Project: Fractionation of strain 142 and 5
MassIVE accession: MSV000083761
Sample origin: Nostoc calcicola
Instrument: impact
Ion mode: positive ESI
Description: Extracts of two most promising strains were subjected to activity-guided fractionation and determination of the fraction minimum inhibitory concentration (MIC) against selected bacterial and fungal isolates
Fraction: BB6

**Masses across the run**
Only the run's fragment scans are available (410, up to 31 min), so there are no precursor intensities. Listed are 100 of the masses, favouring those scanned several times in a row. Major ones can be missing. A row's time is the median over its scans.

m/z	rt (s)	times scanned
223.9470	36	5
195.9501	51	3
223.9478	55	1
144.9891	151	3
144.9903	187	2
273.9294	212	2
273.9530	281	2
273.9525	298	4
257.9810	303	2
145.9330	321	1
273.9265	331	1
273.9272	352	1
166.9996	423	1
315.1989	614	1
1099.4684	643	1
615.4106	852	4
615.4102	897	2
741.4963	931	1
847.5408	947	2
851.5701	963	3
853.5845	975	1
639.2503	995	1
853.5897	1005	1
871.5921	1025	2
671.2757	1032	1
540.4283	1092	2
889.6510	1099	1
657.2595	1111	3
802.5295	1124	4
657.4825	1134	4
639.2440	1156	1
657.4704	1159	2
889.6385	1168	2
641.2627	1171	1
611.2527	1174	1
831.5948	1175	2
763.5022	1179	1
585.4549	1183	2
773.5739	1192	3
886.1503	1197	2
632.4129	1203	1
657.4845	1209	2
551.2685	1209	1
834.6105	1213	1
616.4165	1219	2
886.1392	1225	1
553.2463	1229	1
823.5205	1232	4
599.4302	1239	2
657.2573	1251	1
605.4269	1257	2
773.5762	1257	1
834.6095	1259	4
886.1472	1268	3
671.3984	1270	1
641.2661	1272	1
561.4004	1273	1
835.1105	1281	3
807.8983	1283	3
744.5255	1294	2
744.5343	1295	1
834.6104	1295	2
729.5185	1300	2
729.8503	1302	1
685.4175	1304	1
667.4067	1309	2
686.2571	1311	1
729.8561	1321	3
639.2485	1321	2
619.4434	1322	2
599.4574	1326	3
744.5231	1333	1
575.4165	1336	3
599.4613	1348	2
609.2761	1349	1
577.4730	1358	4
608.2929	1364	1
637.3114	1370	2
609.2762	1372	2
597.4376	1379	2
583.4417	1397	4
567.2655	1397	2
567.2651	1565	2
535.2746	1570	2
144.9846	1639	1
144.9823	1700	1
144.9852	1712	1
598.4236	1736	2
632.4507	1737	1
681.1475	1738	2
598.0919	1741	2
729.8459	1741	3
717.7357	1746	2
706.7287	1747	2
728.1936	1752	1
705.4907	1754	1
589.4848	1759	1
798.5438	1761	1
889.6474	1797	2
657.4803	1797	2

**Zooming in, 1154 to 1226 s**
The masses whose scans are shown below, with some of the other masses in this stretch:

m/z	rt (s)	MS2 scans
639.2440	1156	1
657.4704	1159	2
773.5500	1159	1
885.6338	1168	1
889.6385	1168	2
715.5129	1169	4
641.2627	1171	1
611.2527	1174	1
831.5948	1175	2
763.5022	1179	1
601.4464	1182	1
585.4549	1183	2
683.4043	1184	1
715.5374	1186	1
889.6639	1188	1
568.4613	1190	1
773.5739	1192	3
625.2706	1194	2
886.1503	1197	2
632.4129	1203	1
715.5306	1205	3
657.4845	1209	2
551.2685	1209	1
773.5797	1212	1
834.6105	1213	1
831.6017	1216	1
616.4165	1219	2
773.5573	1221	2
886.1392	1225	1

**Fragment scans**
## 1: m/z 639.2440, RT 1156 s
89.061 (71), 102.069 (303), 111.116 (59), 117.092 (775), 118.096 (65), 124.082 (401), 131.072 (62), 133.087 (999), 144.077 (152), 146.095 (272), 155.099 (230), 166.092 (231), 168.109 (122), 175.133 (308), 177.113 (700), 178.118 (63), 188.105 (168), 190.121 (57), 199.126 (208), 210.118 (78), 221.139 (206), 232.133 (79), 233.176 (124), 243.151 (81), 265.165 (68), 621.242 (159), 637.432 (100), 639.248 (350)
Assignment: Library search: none. Formula: undetermined. Fragments with one fitting formula: 89.061 C4H9O2+.

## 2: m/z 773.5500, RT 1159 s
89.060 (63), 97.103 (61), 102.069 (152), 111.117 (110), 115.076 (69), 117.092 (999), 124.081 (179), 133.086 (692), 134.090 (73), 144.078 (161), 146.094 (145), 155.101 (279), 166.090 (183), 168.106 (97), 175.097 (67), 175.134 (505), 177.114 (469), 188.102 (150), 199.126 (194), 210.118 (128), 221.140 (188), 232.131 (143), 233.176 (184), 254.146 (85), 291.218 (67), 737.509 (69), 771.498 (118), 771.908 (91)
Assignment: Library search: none. Formula: undetermined. Fragments with one fitting formula: 111.117 C8H15+, 97.103 C7H13+, 89.060 C4H9O2+.

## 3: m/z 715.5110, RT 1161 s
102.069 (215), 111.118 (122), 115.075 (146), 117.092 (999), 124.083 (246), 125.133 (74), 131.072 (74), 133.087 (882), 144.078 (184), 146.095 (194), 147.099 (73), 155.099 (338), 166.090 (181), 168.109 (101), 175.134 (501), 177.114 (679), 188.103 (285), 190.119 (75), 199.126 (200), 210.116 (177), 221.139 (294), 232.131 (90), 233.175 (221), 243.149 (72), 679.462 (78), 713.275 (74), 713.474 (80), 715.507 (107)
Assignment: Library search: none. Formula: undetermined. Fragments with one fitting formula: 125.133 C9H17+, 111.118 C8H15+.

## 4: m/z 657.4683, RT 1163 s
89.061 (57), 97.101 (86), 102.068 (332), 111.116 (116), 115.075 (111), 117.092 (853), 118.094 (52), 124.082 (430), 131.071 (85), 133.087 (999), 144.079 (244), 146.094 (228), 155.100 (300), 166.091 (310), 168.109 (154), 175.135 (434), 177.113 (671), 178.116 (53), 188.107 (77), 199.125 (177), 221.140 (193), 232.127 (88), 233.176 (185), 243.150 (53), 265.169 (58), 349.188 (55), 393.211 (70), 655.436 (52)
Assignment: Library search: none. Formula: undetermined. Fragments with one fitting formula: 111.116 C8H15+, 97.101 C7H13+, 89.061 C4H9O2+.

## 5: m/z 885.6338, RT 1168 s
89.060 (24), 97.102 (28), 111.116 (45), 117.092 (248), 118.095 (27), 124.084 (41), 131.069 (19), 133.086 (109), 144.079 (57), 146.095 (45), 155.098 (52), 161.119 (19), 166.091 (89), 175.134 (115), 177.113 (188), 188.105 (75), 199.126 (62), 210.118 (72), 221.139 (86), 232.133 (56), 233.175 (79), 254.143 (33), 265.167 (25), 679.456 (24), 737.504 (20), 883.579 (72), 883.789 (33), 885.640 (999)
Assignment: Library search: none. Formula: undetermined. Fragments with one fitting formula: 97.102 C7H13+, 89.060 C4H9O2+.

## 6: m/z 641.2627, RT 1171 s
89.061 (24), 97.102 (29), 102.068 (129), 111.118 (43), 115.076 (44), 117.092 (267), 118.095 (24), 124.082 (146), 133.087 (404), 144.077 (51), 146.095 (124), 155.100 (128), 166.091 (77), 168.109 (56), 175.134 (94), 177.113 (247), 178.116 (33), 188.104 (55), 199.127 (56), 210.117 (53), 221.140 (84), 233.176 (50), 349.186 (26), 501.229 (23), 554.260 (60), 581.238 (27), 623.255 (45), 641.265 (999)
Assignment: C35H37N4O8+; most likely C35H36N4O8 as [M+H]+. No structure assigned.
Annotated peaks: m/z 641.265 precursor | m/z 623.255 C35H35N4O7+ loss of H2O | m/z 188.104 C7H14N3O3+ | m/z 117.092 C6H13O2+ | m/z 115.076 C6H11O2+ | m/z 111.118 C8H15+ | m/z 102.068 C3H8N3O+ | m/z 97.102 C7H13+

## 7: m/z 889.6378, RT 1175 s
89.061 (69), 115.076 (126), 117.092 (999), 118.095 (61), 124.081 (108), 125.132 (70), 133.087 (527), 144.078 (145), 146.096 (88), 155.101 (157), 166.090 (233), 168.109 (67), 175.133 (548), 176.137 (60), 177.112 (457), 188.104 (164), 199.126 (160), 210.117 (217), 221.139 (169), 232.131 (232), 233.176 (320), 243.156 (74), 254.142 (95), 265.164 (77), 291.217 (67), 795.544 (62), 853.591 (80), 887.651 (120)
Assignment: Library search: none. Formula: undetermined. Fragments with one fitting formula: 125.132 C9H17+, 89.061 C4H9O2+.

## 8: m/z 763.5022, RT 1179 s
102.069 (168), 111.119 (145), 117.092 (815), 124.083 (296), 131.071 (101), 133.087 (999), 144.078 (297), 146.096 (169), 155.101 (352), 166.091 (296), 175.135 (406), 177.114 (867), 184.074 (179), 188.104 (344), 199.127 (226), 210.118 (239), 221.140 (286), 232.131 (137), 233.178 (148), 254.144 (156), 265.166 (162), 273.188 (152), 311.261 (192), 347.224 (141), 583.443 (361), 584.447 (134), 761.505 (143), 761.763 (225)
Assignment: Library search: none. Formula: undetermined. Precursor loses C6H12O6 to 583.443. Fragments with one fitting formula: 111.119 C8H15+.

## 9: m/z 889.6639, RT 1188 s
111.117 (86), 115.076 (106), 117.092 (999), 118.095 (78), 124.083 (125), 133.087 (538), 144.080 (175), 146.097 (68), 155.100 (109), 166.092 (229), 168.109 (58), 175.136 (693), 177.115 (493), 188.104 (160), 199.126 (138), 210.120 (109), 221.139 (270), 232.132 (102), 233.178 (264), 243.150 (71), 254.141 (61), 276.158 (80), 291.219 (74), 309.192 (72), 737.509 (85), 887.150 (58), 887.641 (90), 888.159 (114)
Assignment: C45H93O16+; most likely C45H92O16 as [M+H]+. No structure assigned.
Ranked candidates for C45H92O16 [M+H]+: CC(O)COC(C)COC(C)COC(C)COC(C)COC(C)COC(C)COC(C)COC(C)COC(C)COC(C)COC(C)COC(C)COC(C)COC(C)CO 0.36 | not listed 0.64
Annotated peaks: m/z 309.192 C14H29O7+ | m/z 291.219 C15H31O5+ | m/z 117.092 C6H13O2+ | m/z 115.076 C6H11O2+ | m/z 111.117 C8H15+

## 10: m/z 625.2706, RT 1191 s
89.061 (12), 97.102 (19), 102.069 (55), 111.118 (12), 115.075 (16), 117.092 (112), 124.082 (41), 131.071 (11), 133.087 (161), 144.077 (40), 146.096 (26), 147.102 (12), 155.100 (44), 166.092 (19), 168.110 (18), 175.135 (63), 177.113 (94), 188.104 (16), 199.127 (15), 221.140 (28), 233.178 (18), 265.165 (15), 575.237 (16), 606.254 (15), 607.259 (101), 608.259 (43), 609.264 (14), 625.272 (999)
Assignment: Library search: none. Formula: undetermined. Precursor loses H2O to 607.259. Fragments with one fitting formula: 111.118 C8H15+, 97.102 C7H13+, 89.061 C4H9O2+.

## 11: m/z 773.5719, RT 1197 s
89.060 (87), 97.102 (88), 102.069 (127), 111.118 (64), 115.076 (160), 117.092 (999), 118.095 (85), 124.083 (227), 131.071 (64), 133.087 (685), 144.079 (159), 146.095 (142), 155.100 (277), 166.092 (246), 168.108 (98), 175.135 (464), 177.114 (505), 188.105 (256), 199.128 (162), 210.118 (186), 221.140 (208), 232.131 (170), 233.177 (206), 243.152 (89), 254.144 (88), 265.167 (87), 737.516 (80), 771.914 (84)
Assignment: C39H81O14+; most likely C39H80O14 as [M+H]+. No structure assigned. Likely class: Organooxygen compounds.
Annotated peaks: m/z 265.167 C12H25O6+ | m/z 131.071 C6H11O3+ | m/z 117.092 C6H13O2+ | m/z 115.076 C6H11O2+ | m/z 111.118 C8H15+ | m/z 97.102 C7H13+ | m/z 89.060 C4H9O2+

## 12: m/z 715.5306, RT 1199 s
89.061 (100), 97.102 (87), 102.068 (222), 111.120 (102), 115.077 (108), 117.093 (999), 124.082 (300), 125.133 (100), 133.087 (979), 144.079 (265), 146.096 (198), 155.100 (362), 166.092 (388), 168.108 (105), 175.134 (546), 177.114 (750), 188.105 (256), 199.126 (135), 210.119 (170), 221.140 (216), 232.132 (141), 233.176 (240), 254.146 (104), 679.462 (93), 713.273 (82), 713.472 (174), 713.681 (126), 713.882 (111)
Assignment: C36H75O13+; most likely C36H74O13 as [M+H]+. No structure assigned.
Annotated peaks: m/z 125.133 C9H17+ | m/z 117.093 C6H13O2+ | m/z 115.077 C6H11O2+ | m/z 97.102 C7H13+ | m/z 89.061 C4H9O2+

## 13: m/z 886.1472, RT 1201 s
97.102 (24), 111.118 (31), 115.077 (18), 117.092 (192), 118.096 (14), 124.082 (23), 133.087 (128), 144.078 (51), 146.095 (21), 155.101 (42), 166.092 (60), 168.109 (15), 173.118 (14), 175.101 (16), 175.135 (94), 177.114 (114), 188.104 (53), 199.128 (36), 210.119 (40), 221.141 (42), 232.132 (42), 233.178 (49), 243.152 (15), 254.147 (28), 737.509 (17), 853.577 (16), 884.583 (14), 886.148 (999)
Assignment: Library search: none. Formula: undetermined. Fragments with one fitting formula: 111.118 C8H15+, 97.102 C7H13+.

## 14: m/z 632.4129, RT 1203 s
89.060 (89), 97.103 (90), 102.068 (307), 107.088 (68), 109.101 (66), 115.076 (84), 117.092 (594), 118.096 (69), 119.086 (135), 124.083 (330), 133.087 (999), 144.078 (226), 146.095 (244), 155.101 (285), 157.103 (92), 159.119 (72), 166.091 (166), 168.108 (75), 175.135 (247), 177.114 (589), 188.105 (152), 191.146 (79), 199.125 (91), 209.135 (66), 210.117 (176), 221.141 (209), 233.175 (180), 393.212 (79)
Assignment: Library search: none. Formula: undetermined. Fragments with one fitting formula: 157.103 C12H13+, 107.088 C8H11+, 97.103 C7H13+, 89.060 C4H9O2+.

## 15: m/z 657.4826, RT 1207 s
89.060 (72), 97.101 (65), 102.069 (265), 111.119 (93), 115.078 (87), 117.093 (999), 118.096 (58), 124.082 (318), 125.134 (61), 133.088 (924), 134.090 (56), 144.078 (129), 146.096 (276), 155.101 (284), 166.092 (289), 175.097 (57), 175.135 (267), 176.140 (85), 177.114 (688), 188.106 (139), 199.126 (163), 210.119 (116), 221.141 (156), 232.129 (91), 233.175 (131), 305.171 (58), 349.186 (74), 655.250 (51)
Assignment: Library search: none. Formula: undetermined. Fragments with one fitting formula: 125.134 C9H17+, 115.078 C6H11O2+, 111.119 C8H15+, 97.101 C7H13+, 89.060 C4H9O2+.

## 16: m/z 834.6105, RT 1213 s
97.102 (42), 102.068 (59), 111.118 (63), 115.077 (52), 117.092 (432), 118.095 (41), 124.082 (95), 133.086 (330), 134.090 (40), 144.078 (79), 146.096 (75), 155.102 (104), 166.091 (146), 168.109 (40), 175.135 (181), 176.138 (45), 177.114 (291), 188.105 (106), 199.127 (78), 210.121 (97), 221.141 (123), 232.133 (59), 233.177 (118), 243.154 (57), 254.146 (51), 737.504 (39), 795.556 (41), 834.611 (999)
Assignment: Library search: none. Formula: undetermined. Fragments with one fitting formula: 111.118 C8H15+, 97.102 C7H13+.

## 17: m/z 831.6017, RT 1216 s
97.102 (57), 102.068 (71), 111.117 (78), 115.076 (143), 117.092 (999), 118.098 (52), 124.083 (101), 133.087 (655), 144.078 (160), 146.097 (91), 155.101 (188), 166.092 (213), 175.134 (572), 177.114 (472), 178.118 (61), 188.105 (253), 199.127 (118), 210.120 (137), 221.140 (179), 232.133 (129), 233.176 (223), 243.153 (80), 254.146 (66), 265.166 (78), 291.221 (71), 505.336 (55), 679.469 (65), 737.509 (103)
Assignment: Tentative composition C42H87O15+. A better scan would help confirm this.
Ranked candidates for C42H86O15 [M+H]+: CC(O)COC(C)COC(C)COC(C)COC(C)COC(C)COC(C)COC(C)COC(C)COC(C)COC(C)COC(C)COC(C)COC(C)CO 0.11 | not listed 0.89
Annotated peaks: m/z 291.221 C15H31O5+ | m/z 265.166 C12H25O6+ | m/z 117.092 C6H13O2+ | m/z 115.076 C6H11O2+ | m/z 111.117 C8H15+ | m/z 97.102 C7H13+

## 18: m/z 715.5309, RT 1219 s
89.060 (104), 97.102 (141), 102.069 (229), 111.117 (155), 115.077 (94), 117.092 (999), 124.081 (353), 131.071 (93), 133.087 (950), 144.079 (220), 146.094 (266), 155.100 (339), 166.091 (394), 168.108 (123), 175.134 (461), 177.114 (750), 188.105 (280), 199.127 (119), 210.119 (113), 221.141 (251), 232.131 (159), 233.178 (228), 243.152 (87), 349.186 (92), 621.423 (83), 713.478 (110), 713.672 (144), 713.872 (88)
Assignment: C36H75O13+; most likely C36H74O13 as [M+H]+. No structure assigned.
Annotated peaks: m/z 131.071 C6H11O3+ | m/z 117.092 C6H13O2+ | m/z 115.077 C6H11O2+ | m/z 111.117 C8H15+ | m/z 97.102 C7H13+ | m/z 89.060 C4H9O2+

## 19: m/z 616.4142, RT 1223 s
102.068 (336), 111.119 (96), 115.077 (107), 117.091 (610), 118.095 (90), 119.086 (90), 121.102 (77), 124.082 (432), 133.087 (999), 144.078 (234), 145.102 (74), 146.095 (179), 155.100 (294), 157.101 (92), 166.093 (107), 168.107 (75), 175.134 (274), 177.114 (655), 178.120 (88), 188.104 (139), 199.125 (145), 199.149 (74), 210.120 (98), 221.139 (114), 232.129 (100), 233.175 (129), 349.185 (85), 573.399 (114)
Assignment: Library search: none. Formula: undetermined. Fragments with one fitting formula: 111.119 C8H15+.

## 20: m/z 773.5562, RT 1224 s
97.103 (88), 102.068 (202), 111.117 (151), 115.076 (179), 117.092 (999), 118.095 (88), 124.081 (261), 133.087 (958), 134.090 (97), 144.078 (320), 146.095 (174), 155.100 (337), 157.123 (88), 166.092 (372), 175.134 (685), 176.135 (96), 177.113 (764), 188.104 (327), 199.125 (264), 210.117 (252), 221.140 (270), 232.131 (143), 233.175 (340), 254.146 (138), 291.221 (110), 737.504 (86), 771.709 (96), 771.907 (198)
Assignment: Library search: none. Formula: undetermined. Fragments with one fitting formula: 111.117 C8H15+, 97.103 C7H13+.

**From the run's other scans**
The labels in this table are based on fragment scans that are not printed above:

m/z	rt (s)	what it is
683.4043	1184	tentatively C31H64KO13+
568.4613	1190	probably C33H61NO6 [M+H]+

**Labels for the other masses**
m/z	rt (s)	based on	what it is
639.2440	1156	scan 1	unassigned
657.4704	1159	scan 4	unassigned
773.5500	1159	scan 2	unassigned
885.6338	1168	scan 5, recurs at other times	unassigned (perhaps background, or a peak's tail)
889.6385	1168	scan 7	unassigned
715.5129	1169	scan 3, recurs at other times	unassigned (perhaps background, or a peak's tail)
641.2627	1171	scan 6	probably C35H36N4O8 [M+H]+
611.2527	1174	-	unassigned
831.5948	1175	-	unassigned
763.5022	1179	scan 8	unassigned
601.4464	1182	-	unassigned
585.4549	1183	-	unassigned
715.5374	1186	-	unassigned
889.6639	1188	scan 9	probably C45H92O16 [M+H]+
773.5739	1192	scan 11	probably C39H80O14 [M+H]+
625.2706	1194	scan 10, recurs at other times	unassigned (perhaps background, or a peak's tail)
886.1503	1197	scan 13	unassigned
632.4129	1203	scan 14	unassigned
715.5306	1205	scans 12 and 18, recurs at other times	probably C36H74O13 [M+H]+ (perhaps background, or a peak's tail)
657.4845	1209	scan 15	unassigned
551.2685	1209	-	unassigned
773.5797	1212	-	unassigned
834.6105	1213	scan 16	unassigned
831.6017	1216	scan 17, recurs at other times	tentatively C42H87O15+ (perhaps background, or a peak's tail)
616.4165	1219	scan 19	unassigned
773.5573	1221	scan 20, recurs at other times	unassigned (perhaps background, or a peak's tail)
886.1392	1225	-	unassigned